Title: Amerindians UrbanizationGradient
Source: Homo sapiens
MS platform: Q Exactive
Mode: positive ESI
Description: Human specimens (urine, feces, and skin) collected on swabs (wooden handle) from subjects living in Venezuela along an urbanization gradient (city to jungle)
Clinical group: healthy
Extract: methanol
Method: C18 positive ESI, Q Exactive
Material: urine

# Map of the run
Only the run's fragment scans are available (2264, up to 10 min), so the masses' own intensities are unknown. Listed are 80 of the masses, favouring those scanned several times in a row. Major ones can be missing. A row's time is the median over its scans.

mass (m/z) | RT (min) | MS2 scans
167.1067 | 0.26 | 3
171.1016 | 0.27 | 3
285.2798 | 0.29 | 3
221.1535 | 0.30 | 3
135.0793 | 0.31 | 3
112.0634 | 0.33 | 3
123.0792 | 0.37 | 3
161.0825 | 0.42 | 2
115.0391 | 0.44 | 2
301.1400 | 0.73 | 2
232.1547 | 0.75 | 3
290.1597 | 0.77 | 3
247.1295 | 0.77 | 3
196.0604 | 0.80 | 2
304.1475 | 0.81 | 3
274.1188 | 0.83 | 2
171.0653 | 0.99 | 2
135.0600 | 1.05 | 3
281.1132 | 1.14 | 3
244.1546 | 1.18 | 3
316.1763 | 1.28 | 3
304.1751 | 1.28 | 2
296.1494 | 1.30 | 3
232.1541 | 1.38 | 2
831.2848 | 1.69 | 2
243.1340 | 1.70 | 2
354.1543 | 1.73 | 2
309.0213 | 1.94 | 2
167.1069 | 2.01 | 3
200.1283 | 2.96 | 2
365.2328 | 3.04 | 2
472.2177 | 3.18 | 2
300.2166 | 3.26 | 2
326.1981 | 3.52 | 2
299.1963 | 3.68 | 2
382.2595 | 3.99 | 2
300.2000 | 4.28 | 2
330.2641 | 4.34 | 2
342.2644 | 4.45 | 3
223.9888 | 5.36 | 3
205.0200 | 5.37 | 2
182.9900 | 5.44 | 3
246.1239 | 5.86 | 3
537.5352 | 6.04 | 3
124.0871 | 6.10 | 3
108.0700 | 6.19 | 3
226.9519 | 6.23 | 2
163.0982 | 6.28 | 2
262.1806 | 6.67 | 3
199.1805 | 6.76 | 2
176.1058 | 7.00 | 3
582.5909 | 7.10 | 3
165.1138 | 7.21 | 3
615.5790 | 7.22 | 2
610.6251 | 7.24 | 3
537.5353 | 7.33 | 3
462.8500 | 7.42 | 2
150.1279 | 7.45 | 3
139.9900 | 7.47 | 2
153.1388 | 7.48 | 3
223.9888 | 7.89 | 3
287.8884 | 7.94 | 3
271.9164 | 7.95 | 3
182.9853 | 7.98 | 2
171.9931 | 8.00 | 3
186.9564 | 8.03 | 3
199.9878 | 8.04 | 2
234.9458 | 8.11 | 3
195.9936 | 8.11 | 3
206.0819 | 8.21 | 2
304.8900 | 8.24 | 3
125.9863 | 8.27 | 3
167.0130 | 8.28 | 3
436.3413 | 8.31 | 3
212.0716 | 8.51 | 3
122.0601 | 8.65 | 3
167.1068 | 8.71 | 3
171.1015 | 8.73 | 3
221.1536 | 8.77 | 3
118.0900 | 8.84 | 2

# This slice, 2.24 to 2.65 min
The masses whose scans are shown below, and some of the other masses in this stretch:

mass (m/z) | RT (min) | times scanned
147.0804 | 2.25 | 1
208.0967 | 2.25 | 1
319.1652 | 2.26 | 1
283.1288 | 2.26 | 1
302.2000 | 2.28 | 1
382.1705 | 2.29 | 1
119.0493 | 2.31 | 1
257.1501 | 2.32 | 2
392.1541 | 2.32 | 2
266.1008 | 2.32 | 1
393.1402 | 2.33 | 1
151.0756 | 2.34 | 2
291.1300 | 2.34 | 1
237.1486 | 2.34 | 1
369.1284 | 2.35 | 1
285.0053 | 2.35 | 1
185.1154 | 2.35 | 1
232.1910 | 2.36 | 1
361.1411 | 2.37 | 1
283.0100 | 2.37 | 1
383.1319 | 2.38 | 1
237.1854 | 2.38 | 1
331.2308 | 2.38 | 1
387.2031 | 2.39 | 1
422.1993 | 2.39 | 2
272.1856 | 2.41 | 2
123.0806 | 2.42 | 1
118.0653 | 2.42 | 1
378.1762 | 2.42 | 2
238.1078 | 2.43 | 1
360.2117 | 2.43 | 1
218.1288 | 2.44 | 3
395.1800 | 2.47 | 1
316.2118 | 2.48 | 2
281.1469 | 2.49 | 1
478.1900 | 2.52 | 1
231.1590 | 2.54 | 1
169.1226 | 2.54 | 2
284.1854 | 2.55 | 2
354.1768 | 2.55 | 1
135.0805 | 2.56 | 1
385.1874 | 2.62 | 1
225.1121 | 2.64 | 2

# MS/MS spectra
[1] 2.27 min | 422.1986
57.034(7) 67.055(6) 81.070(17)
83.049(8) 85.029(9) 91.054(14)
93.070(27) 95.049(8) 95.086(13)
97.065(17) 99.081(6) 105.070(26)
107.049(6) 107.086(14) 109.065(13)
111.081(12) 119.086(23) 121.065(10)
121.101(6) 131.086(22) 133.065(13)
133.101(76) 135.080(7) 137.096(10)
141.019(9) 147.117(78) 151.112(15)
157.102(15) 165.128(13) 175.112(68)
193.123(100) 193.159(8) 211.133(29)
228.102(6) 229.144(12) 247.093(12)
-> Fragments with one fitting formula: 165.128 C11H17O+, 157.102 C12H13+, 151.112 C10H15O+, 147.117 C11H15+, 133.101 C10H13+, 131.086 C10H11+, 121.101 C9H13+, 119.086 C9H11+, 111.081 C7H11O+, 107.086 C8H11+, 107.049 C7H7O+, 105.070 C8H9+, 95.086 C7H11+, 93.070 C7H9+, 91.054 C7H7+, 85.029 C4H5O2+, 83.049 C5H7O+, 81.070 C6H9+, 67.055 C5H7+, 57.034 C3H5O+. Formula candidates: C22H32NO5S+ 0.10.

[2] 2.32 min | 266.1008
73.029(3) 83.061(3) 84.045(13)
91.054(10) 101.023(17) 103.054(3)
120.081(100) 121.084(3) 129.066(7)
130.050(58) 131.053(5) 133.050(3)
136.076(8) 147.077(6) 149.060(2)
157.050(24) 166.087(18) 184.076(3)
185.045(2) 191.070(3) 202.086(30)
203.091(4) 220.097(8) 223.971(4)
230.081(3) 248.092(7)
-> [M+H]+ of C13H15NO5; best candidate, uncertain: N-succinyl-phenylalanine, O=C(O)CCC(=O)NC(Cc1ccccc1)C(=O)O. Likely class: Carboxylic acids and derivatives.
Peak assignments: 84.045 C4H6NO+; 91.054 C7H7+; 101.023 C4H5O3+; 120.081 C8H10N+; 130.050 C5H8NO3+; 136.076 C8H10NO+; 157.050 C7H9O4+; 166.087 C9H12NO2+; 202.086 C12H12NO2+ (loss of CH2O2 + H2O); 220.097 C12H14NO3+ (loss of CH2O2); 248.092 C13H14NO4+ (loss of H2O)
Chance of each structure for C13H15NO5 [M+H]+: N-succinyl-phenylalanine, O=C(O)CCC(=O)NC(Cc1ccccc1)C(=O)O (0.70); not listed (0.30)

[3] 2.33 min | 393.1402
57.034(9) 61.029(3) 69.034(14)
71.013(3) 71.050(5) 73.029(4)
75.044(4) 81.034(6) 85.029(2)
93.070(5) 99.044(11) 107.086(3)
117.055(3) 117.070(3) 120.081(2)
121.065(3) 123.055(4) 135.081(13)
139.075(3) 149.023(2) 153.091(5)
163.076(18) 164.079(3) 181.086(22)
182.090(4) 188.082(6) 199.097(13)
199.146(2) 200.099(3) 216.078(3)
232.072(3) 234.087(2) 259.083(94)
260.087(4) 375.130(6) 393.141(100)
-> Likely formula C17H20N4O7 ([M+H]+, ion C17H21N4O7+).
Peak assignments: 57.034 C3H5O+; 69.034 C4H5O+; 71.050 C4H7O+; 75.044 C3H7O2+; 81.034 C5H5O+; 93.070 C7H9+; 99.044 C5H7O2+; 123.055 C6H7N2O+; 135.081 C9H11O+; 153.091 C9H13O2+; 163.076 C10H11O2+; 181.086 C10H13O3+; 188.082 C10H10N3O+; 199.097 C10H15O4+; 375.130 C17H19N4O6+ (loss of H2O); 393.141 C17H21N4O7+ (precursor)
Chance of each structure for C17H20N4O7 [M+H]+: Cc1cc2nc3c(=O)[nH]c(=O)nc-3n(CC(O)C(O)C(O)CO)c2cc1CO (0.06); Riboflavol, Cc1cc2nc3c(=O)n(O)c(=O)nc-3n(CC(O)C(O)C(O)CO)c2cc1C (0.05); Cc1cc2c(nc3c(=O)[nH]c(=O)nc-3n2CC(O)C(O)C(O)CO)c(O)c1C (in silico) (0.03); not listed (0.86)

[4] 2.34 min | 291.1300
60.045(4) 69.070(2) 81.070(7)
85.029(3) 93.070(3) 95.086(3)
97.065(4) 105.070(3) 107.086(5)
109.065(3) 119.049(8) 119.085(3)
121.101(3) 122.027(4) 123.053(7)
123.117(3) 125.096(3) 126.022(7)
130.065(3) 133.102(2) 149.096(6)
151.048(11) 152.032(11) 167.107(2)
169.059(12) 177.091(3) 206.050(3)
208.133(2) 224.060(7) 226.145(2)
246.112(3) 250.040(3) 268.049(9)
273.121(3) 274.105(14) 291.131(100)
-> Likely formula C13H20N2O4 ([M+Na]+, ion C13H20N2NaO4+).
Peak assignments: 60.045 C2H6NO+; 69.070 C5H9+; 81.070 C6H9+; 85.029 C4H5O2+; 93.070 C7H9+; 95.086 C7H11+; 97.065 C6H9O+; 105.070 C8H9+; 107.086 C8H11+; 109.065 C7H9O+; 119.049 C8H7O+; 119.085 C9H11+; 121.101 C9H13+; 123.053 C4H8N2NaO+; 123.117 C9H15+; 125.096 C8H13O+; 130.065 C9H8N+; 133.102 C10H13+; 149.096 C10H13O+; 151.048 C5H8N2NaO2+; 152.032 C5H7NNaO3+; 167.107 C10H15O2+; 169.059 C5H10N2NaO3+; 177.091 C11H13O2+; 208.133 C12H18NO2+ (loss of CH2NNaO2); 226.145 C12H20NO3+ (loss of CNNaO); 273.121 C13H18N2NaO3+ (loss of H2O); 274.105 C13H17NNaO4+ (loss of NH3); 291.131 C13H20N2NaO4+ (precursor)

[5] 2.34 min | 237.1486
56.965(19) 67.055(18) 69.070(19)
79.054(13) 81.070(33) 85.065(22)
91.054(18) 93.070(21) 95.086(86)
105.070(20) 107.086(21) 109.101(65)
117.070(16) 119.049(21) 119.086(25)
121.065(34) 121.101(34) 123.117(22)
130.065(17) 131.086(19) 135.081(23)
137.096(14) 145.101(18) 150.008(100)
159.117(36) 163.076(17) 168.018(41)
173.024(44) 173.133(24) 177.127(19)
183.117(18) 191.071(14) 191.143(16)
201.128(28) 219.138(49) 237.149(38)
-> Ion formula C14H21O3+; adduct and structure open.
Peak assignments: 67.055 C5H7+; 69.070 C5H9+; 79.054 C6H7+; 81.070 C6H9+; 85.065 C5H9O+; 91.054 C7H7+; 93.070 C7H9+; 95.086 C7H11+; 105.070 C8H9+; 107.086 C8H11+; 109.101 C8H13+; 117.070 C9H9+; 119.049 C8H7O+; 119.086 C9H11+; 121.065 C8H9O+; 121.101 C9H13+; 123.117 C9H15+; 131.086 C10H11+; 135.081 C9H11O+; 137.096 C9H13O+; 145.101 C11H13+ (loss of C3H8O3); 159.117 C12H15+ (loss of C2H6O3); 163.076 C10H11O2+ (loss of C4H10O); 173.133 C13H17+ (loss of CH2O2 + H2O); 177.127 C12H17O+ (loss of C2H4O2); 183.117 C14H15+ (loss of 3 H2O); 191.143 C13H19O+ (loss of CH2O2); 201.128 C14H17O+ (loss of 2 H2O); 219.138 C14H19O2+ (loss of H2O); 237.149 C14H21O3+ (precursor)

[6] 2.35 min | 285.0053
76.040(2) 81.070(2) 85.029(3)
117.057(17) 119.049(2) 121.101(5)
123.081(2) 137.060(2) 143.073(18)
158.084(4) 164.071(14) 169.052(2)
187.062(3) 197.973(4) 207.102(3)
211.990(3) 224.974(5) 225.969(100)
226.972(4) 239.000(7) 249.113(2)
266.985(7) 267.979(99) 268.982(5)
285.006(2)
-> Ion formula probably C11H12BrN2O2+. The selected precursor is its M+2 isotope peak.

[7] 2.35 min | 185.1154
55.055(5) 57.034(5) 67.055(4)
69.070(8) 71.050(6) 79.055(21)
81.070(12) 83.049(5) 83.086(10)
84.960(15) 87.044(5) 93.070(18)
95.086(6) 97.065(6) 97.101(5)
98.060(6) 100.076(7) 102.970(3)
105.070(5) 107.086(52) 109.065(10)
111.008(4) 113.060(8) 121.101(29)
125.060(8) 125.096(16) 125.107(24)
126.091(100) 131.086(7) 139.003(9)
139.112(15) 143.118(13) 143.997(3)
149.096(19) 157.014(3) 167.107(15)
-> Ion formula C10H17O3+; adduct and structure open.
Peak assignments: 55.055 C4H7+; 57.034 C3H5O+; 69.070 C5H9+; 71.050 C4H7O+; 79.055 C6H7+; 81.070 C6H9+; 83.049 C5H7O+; 83.086 C6H11+; 87.044 C4H7O2+ (loss of C6H10O); 93.070 C7H9+ (loss of C3H8O3); 95.086 C7H11+ (loss of C3H6O3); 97.065 C6H9O+ (loss of C4H8O2); 97.101 C7H13+ (loss of C3H4O3); 105.070 C8H9+; 107.086 C8H11+ (loss of C2H6O3); 109.065 C7H9O+ (loss of C3H8O2); 113.060 C6H9O2+ (loss of C4H8O); 121.101 C9H13+ (loss of CH2O2 + H2O); 125.060 C7H9O2+ (loss of C3H8O); 125.096 C8H13O+ (loss of C2H4O2); 131.086 C10H11+ (loss of 3 H2O); 139.112 C9H15O+ (loss of CH2O2); 149.096 C10H13O+ (loss of 2 H2O); 167.107 C10H15O2+ (loss of H2O)

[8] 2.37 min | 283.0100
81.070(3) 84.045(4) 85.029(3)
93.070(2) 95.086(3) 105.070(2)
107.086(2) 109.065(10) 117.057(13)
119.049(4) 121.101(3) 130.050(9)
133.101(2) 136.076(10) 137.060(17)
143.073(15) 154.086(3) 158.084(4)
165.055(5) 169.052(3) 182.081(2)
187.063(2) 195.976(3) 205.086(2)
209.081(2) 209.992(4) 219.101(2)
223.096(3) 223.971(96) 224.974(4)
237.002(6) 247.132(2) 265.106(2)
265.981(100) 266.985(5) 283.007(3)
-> Ion formula probably C11H12BrN2O2+.
Peak assignments: 109.065 C7H9O+; 117.057 C8H7N+•; 119.049 C8H7O+; 136.076 C8H10NO+; 137.060 C8H9O2+; 143.073 C10H9N+•; 223.971 C9H7BrNO+ (loss of C2H5NO); 237.002 C10H10BrN2+ (loss of CH2O2); 265.981 C11H9BrNO2+ (loss of NH3); 283.007 C11H12BrN2O2+ (precursor)

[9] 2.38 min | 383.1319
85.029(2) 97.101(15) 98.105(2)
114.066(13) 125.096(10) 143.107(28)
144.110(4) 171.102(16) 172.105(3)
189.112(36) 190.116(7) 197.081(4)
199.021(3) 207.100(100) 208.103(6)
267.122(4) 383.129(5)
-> Likely formula C16H24O9 ([M+Na]+, ion C16H24NaO9+).
Peak assignments: 97.101 C7H13+; 125.096 C8H13O+; 143.107 C8H15O2+; 171.102 C9H15O3+; 189.112 C9H17O4+; 207.100 C10H16NaO3+; 383.129 C16H24NaO9+ (precursor)

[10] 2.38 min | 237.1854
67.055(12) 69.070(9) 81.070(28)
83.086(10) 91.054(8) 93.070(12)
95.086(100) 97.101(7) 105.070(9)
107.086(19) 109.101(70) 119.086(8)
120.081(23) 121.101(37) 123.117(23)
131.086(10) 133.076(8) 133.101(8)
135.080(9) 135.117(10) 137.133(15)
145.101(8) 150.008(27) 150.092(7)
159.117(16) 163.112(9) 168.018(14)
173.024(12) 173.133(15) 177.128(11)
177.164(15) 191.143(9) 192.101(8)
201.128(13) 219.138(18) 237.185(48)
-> Mass differences fit C2H4O2 to 177.164. Formula candidates: C15H25O2+ 0.81. Assuming C15H25O2+: fragment formulas: 191.143 C13H19O+, 177.164 C13H21+, 177.128 C12H17O+, 173.133 C13H17+, 163.112 C11H15O+, 159.117 C12H15+, 137.133 C10H17+, 135.117 C10H15+, 135.080 C9H11O+, 133.101 C10H13+, 123.117 C9H15+, 121.101 C9H13+, 119.086 C9H11+, 109.101 C8H13+, 107.086 C8H11+, 105.070 C8H9+, 97.101 C7H13+, 95.086 C7H11+, 93.070 C7H9+, 91.054 C7H7+, 83.086 C6H11+, 81.070 C6H9+, 69.070 C5H9+, 67.055 C5H7+.

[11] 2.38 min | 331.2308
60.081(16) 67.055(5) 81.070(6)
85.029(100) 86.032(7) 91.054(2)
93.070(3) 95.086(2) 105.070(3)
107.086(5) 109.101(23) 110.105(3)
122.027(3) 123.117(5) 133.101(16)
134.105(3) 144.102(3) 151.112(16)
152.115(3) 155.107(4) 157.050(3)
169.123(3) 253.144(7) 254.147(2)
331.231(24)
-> Likely the lipid CAR 10:1;O (C17H31NO5, [M+H]+). The selected precursor is its M+1 isotope peak.

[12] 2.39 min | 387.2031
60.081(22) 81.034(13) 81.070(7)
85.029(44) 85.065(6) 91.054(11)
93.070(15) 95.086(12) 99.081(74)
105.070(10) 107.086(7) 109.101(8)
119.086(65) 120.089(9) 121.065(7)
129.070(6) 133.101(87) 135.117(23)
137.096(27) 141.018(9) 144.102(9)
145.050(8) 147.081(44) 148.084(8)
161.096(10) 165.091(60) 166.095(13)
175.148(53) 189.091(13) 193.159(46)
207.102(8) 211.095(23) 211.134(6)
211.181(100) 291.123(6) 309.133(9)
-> Likely formula C19H30O8 ([M+H]+, ion C19H31O8+). A better scan would help confirm this.
Peak assignments: 81.034 C5H5O+; 81.070 C6H9+; 85.029 C4H5O2+; 85.065 C5H9O+; 91.054 C7H7+; 93.070 C7H9+; 95.086 C7H11+; 99.081 C6H11O+; 105.070 C8H9+; 107.086 C8H11+; 109.101 C8H13+; 119.086 C9H11+; 121.065 C8H9O+; 129.070 C10H9+; 133.101 C10H13+; 135.117 C10H15+; 137.096 C9H13O+; 141.018 C6H5O4+; 145.050 C6H9O4+; 147.081 C10H11O+; 161.096 C11H13O+; 165.091 C10H13O2+; 175.148 C13H19+; 189.091 C12H13O2+; 193.159 C13H21O+; 207.102 C12H15O3+; 211.134 C12H19O3+; 291.123 C16H19O5+; 309.133 C16H21O6+

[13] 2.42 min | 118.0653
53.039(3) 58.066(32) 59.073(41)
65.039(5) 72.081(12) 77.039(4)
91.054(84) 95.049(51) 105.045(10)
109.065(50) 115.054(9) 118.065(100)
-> Ion formula C8H8N+; adduct and structure open. Possibly formed in the source.

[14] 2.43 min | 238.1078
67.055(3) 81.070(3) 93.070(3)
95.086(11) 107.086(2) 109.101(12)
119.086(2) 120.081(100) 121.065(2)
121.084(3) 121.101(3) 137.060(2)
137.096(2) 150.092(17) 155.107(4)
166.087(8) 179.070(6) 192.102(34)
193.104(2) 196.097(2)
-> Likely formula C12H15NO4 ([M+H]+, ion C12H16NO4+). Likely class: Carboxylic acids and derivatives.
Peak assignments: 95.086 C7H11+; 109.101 C8H13+; 120.081 C8H10N+; 150.092 C9H12NO+ (loss of C3H4O3); 155.107 C9H15O2+ (loss of C3HNO2); 166.087 C9H12NO2+ (loss of C3H4O2); 179.070 C10H11O3+ (loss of C2H5NO); 192.102 C11H14NO2+ (loss of CH2O2)
Chance of each structure for C12H15NO4 [M+H]+: N-lactoyl-phenylalanine, CC(O)C(=O)NC(Cc1ccccc1)C(=O)O (0.21); not listed (0.79)

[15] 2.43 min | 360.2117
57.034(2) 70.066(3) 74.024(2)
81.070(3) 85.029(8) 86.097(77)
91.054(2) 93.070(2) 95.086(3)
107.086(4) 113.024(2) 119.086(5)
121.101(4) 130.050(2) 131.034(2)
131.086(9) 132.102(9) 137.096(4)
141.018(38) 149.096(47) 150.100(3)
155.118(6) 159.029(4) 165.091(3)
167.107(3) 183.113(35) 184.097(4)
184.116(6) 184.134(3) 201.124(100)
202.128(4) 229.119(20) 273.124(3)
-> Likely formula C16H29N3O6 ([M+H]+, ion C16H30N3O6+). A better scan would help confirm this.
Peak assignments: 85.029 C4H5O2+; 86.097 C5H12N+; 119.086 C9H11+; 121.101 C9H13+; 131.086 C10H11+; 132.102 C6H14NO2+; 137.096 C9H13O+; 141.018 C6H5O4+; 149.096 C10H13O+; 155.118 C8H15N2O+; 159.029 C6H7O5+; 183.113 C9H15N2O2+; 184.097 C9H14NO3+; 201.124 C9H17N2O3+; 229.119 C10H17N2O4+

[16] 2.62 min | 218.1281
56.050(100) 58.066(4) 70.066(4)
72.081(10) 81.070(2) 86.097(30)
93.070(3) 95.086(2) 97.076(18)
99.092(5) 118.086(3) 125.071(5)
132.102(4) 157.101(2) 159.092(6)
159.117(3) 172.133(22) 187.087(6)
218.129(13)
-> [M+H]+ of C12H15N3O, probably Noramidopyrine, CNc1c(C)n(C)n(-c2ccccc2)c1=O. Likely class: Azoles.
Peak assignments: 56.050 C3H6N+; 72.081 C4H10N+; 86.097 C5H12N+; 97.076 C5H9N2+; 99.092 C5H11N2+; 125.071 C6H9N2O+ (loss of C6H7N); 159.092 C10H11N2+ (loss of C2H5NO); 187.087 C11H11N2O+ (loss of CH5N); 218.129 C12H16N3O+ (precursor)
Chance of each structure for C12H15N3O [M+H]+: Noramidopyrine, CNc1c(C)n(C)n(-c2ccccc2)c1=O (0.86); not listed (0.14)

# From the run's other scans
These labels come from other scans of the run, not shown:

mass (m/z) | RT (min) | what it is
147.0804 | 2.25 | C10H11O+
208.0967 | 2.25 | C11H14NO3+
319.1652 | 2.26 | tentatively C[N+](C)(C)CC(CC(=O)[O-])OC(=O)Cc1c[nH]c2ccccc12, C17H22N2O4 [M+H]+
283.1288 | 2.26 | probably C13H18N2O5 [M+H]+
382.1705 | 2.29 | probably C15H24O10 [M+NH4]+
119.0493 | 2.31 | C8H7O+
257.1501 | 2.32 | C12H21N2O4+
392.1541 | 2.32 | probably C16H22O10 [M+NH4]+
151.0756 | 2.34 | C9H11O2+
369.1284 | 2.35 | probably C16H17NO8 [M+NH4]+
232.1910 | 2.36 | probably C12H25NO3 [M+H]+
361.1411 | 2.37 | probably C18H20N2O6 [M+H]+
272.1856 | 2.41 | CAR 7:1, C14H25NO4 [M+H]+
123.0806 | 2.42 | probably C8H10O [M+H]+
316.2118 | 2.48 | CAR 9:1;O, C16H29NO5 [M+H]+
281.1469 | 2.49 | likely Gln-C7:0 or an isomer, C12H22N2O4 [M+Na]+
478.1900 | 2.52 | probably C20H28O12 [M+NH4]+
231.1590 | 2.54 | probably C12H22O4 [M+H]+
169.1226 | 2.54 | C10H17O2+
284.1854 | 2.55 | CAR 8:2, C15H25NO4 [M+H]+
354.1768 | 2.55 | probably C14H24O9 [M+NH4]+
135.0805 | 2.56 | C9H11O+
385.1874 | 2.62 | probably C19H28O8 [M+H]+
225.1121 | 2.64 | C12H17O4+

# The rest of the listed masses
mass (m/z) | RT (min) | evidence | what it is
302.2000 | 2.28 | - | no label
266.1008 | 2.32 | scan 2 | tentatively N-succinyl-phenylalanine, C13H15NO5 [M+H]+
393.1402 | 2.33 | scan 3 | probably C17H20N4O7 [M+H]+
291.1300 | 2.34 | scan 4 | probably C13H20N2O4 [M+Na]+
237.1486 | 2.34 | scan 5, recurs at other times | C14H21O3+ (perhaps background, or a peak's tail)
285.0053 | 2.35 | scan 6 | perhaps an isotope peak of C11H12BrN2O2+
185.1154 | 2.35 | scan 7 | C10H17O3+
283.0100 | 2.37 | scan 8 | tentatively C11H12BrN2O2+
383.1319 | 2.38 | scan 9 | probably C16H24O9 [M+Na]+
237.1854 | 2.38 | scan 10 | no label
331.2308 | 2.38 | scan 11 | perhaps an isotope peak of C17H32NO5+
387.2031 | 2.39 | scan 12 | probably C19H30O8 [M+H]+
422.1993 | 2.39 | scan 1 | no label
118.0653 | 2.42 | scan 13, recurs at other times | probably C8H8N+ (perhaps background, or a peak's tail)
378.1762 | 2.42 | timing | probably [M+NH4]+ of the molecule that gives 383.1319 (C16H24O9)
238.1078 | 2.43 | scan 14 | probably C12H15NO4 [M+H]+
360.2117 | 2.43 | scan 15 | probably C16H29N3O6 [M+H]+
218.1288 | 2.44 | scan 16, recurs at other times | likely Noramidopyrine, C12H15N3O [M+H]+ (perhaps background, or a peak's tail)
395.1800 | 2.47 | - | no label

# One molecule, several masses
- At 2.38 min, 2 masses probably come from one molecule, C16H24O9: 383.1319 [M+Na]+ and 378.1762 [M+NH4]+.